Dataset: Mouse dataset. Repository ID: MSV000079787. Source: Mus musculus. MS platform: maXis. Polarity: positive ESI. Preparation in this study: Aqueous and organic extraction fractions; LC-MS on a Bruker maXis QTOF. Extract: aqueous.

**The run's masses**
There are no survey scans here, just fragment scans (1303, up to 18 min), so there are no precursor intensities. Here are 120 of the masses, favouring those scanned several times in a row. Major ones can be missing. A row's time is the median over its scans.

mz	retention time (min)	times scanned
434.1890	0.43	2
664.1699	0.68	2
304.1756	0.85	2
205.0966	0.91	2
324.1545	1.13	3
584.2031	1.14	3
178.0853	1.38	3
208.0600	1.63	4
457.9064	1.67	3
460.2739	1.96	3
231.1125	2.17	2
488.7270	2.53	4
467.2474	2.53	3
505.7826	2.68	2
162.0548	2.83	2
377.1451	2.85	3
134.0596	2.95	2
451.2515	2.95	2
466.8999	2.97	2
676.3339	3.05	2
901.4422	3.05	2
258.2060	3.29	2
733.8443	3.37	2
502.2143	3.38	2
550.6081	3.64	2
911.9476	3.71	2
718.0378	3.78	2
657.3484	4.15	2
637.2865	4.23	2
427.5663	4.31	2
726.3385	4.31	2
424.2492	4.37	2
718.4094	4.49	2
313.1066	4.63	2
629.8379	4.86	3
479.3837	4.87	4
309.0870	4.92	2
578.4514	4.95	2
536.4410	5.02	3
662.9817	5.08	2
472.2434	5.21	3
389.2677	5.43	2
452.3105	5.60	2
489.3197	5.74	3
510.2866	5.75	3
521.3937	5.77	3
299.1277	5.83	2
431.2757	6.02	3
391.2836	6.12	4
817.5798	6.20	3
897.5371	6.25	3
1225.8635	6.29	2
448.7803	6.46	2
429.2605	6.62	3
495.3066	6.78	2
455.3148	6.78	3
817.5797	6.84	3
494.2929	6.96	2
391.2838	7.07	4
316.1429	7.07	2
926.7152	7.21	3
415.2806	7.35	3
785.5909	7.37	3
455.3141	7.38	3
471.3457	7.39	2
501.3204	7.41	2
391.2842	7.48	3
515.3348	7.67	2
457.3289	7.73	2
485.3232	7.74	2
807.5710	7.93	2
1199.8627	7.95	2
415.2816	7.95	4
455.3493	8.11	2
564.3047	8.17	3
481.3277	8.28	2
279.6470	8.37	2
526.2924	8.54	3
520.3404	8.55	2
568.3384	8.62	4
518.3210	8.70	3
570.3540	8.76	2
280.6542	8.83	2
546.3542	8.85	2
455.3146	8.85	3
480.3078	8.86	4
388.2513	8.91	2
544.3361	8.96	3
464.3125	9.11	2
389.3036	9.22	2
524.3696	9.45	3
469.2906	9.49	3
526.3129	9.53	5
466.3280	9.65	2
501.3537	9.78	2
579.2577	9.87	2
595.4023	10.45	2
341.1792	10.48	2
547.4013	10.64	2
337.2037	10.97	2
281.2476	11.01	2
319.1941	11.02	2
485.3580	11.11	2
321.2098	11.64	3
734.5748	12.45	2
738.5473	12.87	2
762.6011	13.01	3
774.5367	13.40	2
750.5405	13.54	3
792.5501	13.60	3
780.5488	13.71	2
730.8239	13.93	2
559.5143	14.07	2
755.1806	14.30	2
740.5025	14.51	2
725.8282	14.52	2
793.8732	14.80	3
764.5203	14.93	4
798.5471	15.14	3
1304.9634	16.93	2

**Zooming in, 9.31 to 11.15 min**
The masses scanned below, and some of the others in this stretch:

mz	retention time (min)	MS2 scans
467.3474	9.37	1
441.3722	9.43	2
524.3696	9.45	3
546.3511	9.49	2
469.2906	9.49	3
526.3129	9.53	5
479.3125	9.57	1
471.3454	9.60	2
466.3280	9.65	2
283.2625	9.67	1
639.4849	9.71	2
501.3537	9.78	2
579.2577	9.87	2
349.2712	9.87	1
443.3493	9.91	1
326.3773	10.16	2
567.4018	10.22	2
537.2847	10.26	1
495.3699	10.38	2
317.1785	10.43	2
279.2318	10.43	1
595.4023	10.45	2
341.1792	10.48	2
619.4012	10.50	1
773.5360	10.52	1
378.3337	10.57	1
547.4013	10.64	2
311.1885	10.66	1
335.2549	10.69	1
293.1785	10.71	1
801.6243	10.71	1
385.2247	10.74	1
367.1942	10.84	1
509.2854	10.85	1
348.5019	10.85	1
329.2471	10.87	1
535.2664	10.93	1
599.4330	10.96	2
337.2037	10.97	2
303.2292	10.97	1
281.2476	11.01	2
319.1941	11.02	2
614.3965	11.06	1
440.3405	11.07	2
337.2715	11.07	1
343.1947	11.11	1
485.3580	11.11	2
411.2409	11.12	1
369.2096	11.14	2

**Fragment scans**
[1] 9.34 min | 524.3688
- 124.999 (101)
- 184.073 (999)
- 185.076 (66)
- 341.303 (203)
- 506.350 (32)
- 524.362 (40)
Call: Composition C26H55NO7P+; not identified further.
Peak assignments:
124.999: C2H6O4P+
184.073: C5H15NO4P+
341.303: C21H41O3+ (C5H14NO4P lost)

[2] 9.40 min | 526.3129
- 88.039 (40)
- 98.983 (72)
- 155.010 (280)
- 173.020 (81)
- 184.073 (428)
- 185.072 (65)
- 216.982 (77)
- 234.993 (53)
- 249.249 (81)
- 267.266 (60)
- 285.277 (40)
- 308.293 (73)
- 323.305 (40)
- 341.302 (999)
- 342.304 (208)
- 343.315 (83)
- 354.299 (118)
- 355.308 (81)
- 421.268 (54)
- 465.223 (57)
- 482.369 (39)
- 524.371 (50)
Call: Tentatively the lipid LPS 18:0 (C24H48NO9P, [M+H]+).
Peak assignments:
88.039: C3H6NO2+
98.983: H4O4P+
155.010: C3H8O5P+
173.020: C3H10O6P+
184.073: C5H15NO4P+
267.266: C18H35O+
285.277: C18H37O2+
308.293: C20H38NO+
341.302: C21H41O3+ (C3H8NO6P lost)
354.299: C21H40NO3+ (C3H9O6P lost)
421.268: C21H42O6P+ (C3H7NO3 lost)

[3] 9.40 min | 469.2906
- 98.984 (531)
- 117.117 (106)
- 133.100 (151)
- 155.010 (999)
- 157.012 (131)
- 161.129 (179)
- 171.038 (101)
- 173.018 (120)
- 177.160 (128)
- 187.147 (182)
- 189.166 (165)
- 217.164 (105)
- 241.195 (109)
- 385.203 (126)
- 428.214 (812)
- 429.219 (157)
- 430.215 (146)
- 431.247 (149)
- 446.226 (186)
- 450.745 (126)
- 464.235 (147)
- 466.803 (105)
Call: By mass alone: 171.038 C6H7N2O4+.

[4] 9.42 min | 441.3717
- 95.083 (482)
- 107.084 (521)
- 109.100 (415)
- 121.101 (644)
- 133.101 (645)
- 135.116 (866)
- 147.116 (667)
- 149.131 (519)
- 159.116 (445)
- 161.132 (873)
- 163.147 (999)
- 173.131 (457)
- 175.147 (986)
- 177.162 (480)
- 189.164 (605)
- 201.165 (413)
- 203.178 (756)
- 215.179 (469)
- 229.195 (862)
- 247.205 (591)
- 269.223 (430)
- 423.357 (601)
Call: Soyaspongenol C, C30H48O2, [M+H]+, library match (level 2). SMILES CC1(C)C=CC2(C)CCC3(C)C(=CCC4C5(C)CCC(O)C(C)(CO)C5CCC43C)C2C1.
Peak assignments:
107.084: C8H11+
109.100: C8H13+
121.101: C9H13+
133.101: C10H13+
135.116: C10H15+
147.116: C11H15+
149.131: C11H17+
159.116: C12H15+
161.132: C12H17+
163.147: C12H19+
173.131: C13H17+
175.147: C13H19+
177.162: C13H21+
189.164: C14H21+
203.178: C15H23+
215.179: C16H23+
229.195: C17H25+
247.205: C17H27O+ (C13H22O lost)
269.223: C20H29+ (C10H20O2 lost)

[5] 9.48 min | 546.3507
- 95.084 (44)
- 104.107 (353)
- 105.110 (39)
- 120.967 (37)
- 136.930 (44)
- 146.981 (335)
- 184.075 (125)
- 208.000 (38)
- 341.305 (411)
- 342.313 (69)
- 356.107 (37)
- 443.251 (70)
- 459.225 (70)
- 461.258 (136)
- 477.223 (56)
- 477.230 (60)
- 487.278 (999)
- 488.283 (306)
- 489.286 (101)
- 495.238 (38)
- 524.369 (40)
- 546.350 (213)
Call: Tentative: LPC 18:0 (C26H54NO7P, [M+Na]+). Belongs to lysophosphatidylcholine.
Peak assignments:
95.084: C7H11+
104.107: C5H14NO+
146.981: C2H5NaO4P+
184.075: C12H10NO+
341.305: C21H41O3+
443.251: C21H41NaO6P+ (C5H13NO lost)
487.278: C23H45NaO7P+ (C3H9N lost)
546.350: C26H54NNaO7P+ precursor

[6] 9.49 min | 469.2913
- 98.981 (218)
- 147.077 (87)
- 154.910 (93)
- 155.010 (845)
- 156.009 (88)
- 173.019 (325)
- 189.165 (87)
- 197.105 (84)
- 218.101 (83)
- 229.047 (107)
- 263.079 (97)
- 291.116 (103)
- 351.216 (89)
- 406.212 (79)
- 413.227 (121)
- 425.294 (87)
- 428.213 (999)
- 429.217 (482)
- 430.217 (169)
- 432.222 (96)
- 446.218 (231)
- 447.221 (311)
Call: Best ion formula, uncertain: C22H46O8P+. Much of the strong signal is not assigned to this ion.

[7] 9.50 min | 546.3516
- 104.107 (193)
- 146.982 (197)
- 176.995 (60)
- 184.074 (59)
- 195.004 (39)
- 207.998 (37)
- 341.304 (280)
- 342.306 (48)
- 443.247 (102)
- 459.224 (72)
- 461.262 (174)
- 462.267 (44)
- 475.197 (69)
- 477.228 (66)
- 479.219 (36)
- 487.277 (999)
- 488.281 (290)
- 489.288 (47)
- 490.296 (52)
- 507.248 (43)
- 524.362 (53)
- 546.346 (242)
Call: Tentatively the lipid LPC 18:0 (C26H54NO7P, [M+Na]+).
Peak assignments:
104.107: C5H14NO+
341.304: C21H41O3+
461.262: C21H43NaO7P+ (C5H11N lost)
487.277: C23H45NaO7P+ (C3H9N lost)
546.346: C26H54NNaO7P+ precursor

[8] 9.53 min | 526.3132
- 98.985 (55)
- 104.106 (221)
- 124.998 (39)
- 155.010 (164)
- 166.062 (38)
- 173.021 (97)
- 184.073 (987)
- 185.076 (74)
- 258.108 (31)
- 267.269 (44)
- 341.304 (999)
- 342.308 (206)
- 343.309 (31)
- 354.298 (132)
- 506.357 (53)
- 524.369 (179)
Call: Tentatively the lipid LPS 18:0 (C24H48NO9P, [M+H]+).
Peak assignments:
98.985: H4O4P+
104.106: C5H14NO+
155.010: C3H8O5P+
173.021: C3H10O6P+
341.304: C21H41O3+ (C3H8NO6P lost)
354.298: C21H40NO3+ (C3H9O6P lost)

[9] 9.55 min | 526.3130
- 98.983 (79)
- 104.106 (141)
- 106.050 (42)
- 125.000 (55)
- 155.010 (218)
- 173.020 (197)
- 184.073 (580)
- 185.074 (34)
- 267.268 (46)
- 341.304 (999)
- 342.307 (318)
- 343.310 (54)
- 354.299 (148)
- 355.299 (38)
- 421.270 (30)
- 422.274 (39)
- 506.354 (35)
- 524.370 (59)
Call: Tentatively the lipid LPS 18:0 (C24H48NO9P, [M+H]+).
Peak assignments:
98.983: H4O4P+
104.106: C5H14NO+
106.050: C3H8NO3+
125.000: C2H6O4P+
155.010: C3H8O5P+
173.020: C3H10O6P+
184.073: C5H15NO4P+
267.268: C18H35O+
341.304: C21H41O3+ (C3H8NO6P lost)
354.299: C21H40NO3+ (C3H9O6P lost)

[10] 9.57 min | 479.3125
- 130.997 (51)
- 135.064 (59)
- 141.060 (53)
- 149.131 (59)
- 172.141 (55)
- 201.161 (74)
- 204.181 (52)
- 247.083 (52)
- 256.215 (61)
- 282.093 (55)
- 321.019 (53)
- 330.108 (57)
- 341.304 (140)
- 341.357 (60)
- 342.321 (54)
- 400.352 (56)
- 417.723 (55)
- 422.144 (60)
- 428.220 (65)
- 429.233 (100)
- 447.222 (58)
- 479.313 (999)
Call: Best ion formula, uncertain: C24H48O7P+. Another ion of the same compound would help confirm this.

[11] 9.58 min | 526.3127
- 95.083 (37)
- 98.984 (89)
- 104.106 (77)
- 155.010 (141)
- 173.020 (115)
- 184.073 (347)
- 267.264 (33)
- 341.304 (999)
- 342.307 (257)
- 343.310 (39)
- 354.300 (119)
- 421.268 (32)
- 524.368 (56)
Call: Tentatively the lipid LPS 18:0 (C24H48NO9P, [M+H]+).
Peak assignments:
98.984: H4O4P+
104.106: C5H14NO+
155.010: C3H8O5P+
173.020: C3H10O6P+
184.073: C5H15NO4P+
341.304: C21H41O3+ (C3H8NO6P lost)
354.300: C21H40NO3+ (C3H9O6P lost)

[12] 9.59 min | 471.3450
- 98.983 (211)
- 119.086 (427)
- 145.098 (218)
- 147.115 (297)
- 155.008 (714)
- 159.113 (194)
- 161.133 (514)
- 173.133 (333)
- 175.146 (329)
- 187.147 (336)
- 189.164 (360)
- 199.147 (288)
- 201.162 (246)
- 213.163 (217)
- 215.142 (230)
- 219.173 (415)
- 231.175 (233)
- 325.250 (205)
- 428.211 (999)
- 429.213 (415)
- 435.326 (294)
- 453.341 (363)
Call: Composition C30H47O4+; not identified further.

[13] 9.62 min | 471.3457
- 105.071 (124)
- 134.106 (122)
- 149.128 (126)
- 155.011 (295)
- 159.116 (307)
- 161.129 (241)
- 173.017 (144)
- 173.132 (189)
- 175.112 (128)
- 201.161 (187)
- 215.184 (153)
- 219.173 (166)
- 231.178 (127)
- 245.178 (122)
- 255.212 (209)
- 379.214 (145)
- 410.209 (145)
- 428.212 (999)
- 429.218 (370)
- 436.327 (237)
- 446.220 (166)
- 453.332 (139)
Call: Composition C30H47O4+; not identified further. Much of the strong signal is not assigned to this ion.

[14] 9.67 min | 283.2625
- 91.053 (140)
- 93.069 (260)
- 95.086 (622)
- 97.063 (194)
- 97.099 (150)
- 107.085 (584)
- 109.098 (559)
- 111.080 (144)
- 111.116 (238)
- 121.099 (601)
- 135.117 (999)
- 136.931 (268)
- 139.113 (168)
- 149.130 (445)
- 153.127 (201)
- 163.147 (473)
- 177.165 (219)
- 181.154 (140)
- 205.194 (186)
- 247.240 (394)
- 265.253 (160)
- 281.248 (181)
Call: C18H35O2+; most likely C18H34O2 as [M+H]+. No structure assigned.
Peak assignments:
91.053: C7H7+
93.069: C7H9+
95.086: C7H11+ (C11H24O2 lost)
97.063: C6H9O+ (C12H26O lost)
107.085: C8H11+
111.080: C7H11O+ (C11H24O lost)
111.116: C8H15+ (C10H20O2 lost)
135.117: C10H15+
153.127: C10H17O+ (C8H18O lost)
205.194: C15H25+
247.240: C18H31+ (2 H2O lost)
265.253: C18H33O+ (H2O lost)

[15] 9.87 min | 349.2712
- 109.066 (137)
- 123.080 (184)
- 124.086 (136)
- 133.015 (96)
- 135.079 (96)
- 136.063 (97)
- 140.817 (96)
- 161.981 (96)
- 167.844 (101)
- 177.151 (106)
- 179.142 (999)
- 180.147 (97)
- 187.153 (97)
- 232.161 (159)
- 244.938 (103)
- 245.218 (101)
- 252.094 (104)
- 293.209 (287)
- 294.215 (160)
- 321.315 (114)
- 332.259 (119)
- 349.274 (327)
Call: Composition C22H37O3+; not identified further. A better scan would help confirm this.
Peak assignments:
123.080: C8H11O+
135.079: C9H11O+
179.142: C12H19O+ (C10H18O2 lost)
293.209: C18H29O3+ (C4H8 lost)
349.274: C22H37O3+ precursor
Chance of each structure for C22H36O3 [M+H]+:
CCCC=Cc1oc(CCCCCCCCCCC(=O)O)c(C)c1C: 18%
12,15-Epoxy-13,14-dimethyleicosa-10,12,14-trienoic acid, CCCCCc1oc(C=CCCCCCCCCC(=O)O)c(C)c1C: 14%
other: 68%

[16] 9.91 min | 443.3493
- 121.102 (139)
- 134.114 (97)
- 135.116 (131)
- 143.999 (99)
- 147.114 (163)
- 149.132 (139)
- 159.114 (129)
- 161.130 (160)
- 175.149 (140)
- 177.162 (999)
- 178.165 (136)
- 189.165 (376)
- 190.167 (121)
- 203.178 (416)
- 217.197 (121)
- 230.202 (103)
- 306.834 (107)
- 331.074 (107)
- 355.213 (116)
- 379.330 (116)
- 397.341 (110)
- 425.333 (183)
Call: Best ion formula, uncertain: C29H47O3+.

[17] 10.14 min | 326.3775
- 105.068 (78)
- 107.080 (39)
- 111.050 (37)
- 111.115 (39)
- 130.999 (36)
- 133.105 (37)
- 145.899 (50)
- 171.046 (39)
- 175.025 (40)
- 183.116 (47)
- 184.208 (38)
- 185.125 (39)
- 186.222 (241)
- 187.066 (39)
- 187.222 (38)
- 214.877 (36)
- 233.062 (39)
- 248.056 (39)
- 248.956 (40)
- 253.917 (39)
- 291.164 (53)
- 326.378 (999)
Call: Tentatively Didecyl-dimethylammonium, CCCCCCCCCC[N+](C)(C)CCCCCCCCCC or a related isomer (C22H48N, [M]+).

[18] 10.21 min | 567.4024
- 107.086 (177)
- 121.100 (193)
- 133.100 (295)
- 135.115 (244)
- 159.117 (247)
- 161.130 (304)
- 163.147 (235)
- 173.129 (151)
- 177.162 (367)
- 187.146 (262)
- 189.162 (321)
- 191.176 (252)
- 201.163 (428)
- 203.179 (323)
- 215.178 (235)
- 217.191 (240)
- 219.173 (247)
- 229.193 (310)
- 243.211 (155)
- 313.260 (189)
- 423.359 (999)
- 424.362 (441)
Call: Composition C36H55O5+; not identified further. A better scan would help confirm this.
Peak assignments:
121.100: C9H13+
133.100: C10H13+
135.115: C10H15+
159.117: C12H15+
163.147: C12H19+
177.162: C13H21+
189.162: C14H21+
201.163: C15H21+
203.179: C15H23+
215.178: C16H23+
219.173: C15H23O+
229.193: C17H25+
243.211: C18H27+
423.359: C30H47O+ (C6H8O4 lost)

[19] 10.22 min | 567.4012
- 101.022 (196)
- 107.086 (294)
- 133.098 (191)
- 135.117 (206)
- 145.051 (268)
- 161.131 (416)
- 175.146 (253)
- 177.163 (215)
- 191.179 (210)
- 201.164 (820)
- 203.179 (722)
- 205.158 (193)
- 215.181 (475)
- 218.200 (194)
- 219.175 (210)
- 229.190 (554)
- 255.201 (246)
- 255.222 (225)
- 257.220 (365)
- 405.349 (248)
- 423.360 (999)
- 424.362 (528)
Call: Composition C36H55O5+; not identified further.

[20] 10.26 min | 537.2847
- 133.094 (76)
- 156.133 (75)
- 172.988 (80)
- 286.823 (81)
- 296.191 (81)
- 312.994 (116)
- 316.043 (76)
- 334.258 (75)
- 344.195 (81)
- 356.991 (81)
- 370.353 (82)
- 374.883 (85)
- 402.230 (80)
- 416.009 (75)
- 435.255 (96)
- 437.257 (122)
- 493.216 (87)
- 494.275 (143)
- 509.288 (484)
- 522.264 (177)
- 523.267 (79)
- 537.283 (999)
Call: Precursor loses CO to 509.288, HNCO to 494.275.

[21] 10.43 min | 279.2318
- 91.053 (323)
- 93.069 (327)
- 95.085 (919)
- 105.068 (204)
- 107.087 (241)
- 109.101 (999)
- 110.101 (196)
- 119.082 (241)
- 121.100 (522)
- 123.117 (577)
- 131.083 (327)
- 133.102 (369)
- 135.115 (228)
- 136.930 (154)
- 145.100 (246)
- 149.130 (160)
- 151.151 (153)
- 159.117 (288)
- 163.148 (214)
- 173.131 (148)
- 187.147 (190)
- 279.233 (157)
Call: Tentatively the lipid FA 18:3 (C18H30O2, [M+H]+).
Peak assignments:
91.053: C7H7+ (C11H24O2 lost)
93.069: C7H9+ (C11H22O2 lost)
95.085: C7H11+ (C11H20O2 lost)
109.101: C8H13+ (C10H18O2 lost)
121.100: C9H13+ (C9H18O2 lost)
123.117: C9H15+ (C9H16O2 lost)
133.102: C10H13+ (C8H18O2 lost)
145.100: C11H13+
163.148: C12H19+ (C6H12O2 lost)
279.233: C18H31O2+ precursor

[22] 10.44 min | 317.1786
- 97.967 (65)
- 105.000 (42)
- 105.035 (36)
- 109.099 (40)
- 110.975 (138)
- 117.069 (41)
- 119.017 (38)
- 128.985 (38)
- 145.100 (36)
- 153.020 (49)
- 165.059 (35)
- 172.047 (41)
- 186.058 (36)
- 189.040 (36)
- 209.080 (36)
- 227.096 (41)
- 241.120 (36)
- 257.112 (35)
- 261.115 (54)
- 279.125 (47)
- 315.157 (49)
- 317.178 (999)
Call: Precursor loses C4H8 to 261.115. By mass alone: 117.069 C9H9+.

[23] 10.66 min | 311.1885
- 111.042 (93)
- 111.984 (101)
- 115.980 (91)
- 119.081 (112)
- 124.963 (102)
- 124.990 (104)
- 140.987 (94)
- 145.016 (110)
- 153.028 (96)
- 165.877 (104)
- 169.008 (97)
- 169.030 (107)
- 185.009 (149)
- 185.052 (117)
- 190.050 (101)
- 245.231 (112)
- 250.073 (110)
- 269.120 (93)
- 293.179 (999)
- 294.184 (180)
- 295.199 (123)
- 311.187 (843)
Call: Tentative formulas, best first: C15H27N4OS+, score 0.27.

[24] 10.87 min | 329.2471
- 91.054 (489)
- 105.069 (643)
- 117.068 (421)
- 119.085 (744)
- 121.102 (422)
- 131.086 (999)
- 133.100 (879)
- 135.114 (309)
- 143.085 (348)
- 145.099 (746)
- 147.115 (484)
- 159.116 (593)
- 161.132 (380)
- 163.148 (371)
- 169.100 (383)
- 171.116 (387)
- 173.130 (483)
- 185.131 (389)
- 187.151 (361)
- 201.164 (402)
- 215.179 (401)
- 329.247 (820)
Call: [M+H]+ of C22H32O2. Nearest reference: FA 22:6; the fit is partial.
Peak assignments:
91.054: C7H7+
105.069: C8H9+
117.068: C9H9+
119.085: C9H11+
131.086: C10H11+ (C12H22O2 lost)
133.100: C10H13+ (C12H20O2 lost)
143.085: C11H11+ (C11H22O2 lost)
145.099: C11H13+ (C11H20O2 lost)
147.115: C11H15+ (C11H18O2 lost)
159.116: C12H15+ (C10H18O2 lost)
161.132: C12H17+ (C10H16O2 lost)
163.148: C12H19+ (C10H14O2 lost)
169.100: C13H13+ (C9H20O2 lost)
171.116: C13H15+ (C9H18O2 lost)
173.130: C13H17+ (C9H16O2 lost)
185.131: C14H17+ (C8H16O2 lost)
201.164: C15H21+ (C7H12O2 lost)
215.179: C16H23+ (C6H10O2 lost)
329.247: C22H33O2+ precursor

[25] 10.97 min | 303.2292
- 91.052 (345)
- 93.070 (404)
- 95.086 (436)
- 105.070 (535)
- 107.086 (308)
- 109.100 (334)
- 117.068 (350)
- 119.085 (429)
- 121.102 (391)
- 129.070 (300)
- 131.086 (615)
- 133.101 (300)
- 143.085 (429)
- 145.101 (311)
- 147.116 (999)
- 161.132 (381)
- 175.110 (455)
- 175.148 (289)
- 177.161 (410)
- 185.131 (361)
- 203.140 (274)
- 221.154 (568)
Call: Composition C18H32NaO2+; not identified further. Class: Fatty Acyls. Another ion of the same compound would help confirm this.
Peak assignments:
93.070: C7H9+
95.086: C7H11+
105.070: C8H9+
107.086: C8H11+ (C10H21NaO2 lost)
109.100: C8H13+ (C10H19NaO2 lost)
117.068: C9H9+
119.085: C9H11+
131.086: C10H11+
133.101: C10H13+
145.101: C11H13+
147.116: C11H15+
161.132: C12H17+
175.148: C13H19+
203.140: C12H20NaO+ (C6H12O lost)

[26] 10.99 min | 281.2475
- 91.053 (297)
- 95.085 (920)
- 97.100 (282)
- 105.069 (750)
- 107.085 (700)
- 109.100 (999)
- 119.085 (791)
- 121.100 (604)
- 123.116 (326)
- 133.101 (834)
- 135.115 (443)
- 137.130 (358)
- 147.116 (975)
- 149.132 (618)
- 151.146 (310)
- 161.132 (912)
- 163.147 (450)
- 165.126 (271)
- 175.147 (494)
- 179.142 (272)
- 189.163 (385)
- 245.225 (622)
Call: Composition C18H33O2+; not identified further. Class: Fatty Acyls.
Peak assignments:
91.053: C7H7+
95.085: C7H11+ (C11H22O2 lost)
97.100: C7H13+ (C11H20O2 lost)
105.069: C8H9+
107.085: C8H11+ (C10H22O2 lost)
109.100: C8H13+ (C10H20O2 lost)
119.085: C9H11+
121.100: C9H13+ (C9H20O2 lost)
123.116: C9H15+ (C9H18O2 lost)
133.101: C10H13+
135.115: C10H15+ (C8H18O2 lost)
147.116: C11H15+
149.132: C11H17+ (C7H16O2 lost)
151.146: C11H19+ (C7H14O2 lost)
163.147: C12H19+ (C6H14O2 lost)
165.126: C11H17O+ (C7H16O lost)
179.142: C12H19O+ (C6H14O lost)
245.225: C18H29+ (2 H2O lost)

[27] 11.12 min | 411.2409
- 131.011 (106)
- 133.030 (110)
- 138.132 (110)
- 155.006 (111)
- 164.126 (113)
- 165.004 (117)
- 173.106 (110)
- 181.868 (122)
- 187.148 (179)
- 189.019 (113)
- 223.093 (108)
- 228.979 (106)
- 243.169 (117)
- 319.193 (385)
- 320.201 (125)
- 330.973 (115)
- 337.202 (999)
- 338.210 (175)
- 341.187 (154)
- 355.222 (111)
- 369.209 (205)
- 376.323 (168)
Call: By mass alone: 164.126 C7H18NO3+.

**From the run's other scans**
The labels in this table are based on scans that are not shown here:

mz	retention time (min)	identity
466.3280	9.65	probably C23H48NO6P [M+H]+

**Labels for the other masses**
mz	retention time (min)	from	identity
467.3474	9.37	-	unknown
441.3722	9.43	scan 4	putatively Soyaspongenol C, C30H48O2 [M+H]+
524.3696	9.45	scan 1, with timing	probably [M+H]+ of the molecule that gives 546.3511 (tentatively LPC 18:0 or an isomer)
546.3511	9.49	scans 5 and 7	tentatively LPC 18:0 or an isomer, C26H54NO7P [M+Na]+
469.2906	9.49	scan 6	tentatively C22H46O8P+ (the spectrum may be mixed)
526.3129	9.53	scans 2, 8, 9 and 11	tentatively LPS 18:0, C24H48NO9P [M+H]+
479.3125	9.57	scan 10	tentatively C24H48O7P+
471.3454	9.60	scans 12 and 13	probably C30H47O4+
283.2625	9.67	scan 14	probably C18H34O2 [M+H]+
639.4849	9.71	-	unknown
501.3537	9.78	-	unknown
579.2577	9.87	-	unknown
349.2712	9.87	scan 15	probably C22H37O3+
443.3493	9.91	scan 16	tentatively C29H47O3+
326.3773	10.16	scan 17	tentatively Didecyl-dimethylammonium or an isomer, C22H48N [M]+, usually a lab contaminant
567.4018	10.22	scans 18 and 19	probably C36H55O5+
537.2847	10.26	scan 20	unknown
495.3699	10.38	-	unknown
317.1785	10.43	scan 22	unknown
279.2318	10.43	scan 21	tentatively FA 18:3, C18H30O2 [M+H]+
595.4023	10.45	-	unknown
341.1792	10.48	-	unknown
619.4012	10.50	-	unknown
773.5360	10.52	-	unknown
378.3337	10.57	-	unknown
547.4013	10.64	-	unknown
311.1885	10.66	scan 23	unknown
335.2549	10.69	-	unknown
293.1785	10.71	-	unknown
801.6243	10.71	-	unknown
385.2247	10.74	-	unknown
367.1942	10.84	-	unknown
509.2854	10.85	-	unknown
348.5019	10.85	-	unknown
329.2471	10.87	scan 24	tentatively FA 22:6 or an isomer, C22H32O2 [M+H]+
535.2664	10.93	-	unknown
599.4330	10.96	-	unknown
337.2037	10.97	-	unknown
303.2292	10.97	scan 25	probably C18H32NaO2+
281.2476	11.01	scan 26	C18H33O2+
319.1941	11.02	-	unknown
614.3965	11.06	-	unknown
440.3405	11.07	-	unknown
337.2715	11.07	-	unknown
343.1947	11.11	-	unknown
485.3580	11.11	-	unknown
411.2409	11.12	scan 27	unknown
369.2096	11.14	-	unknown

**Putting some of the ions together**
- At 9.49 min, 2 masses probably come from one molecule, tentatively LPC 18:0 or an isomer (C26H54NO7P): 546.3511 [M+Na]+ and 524.3696 [M+H]+.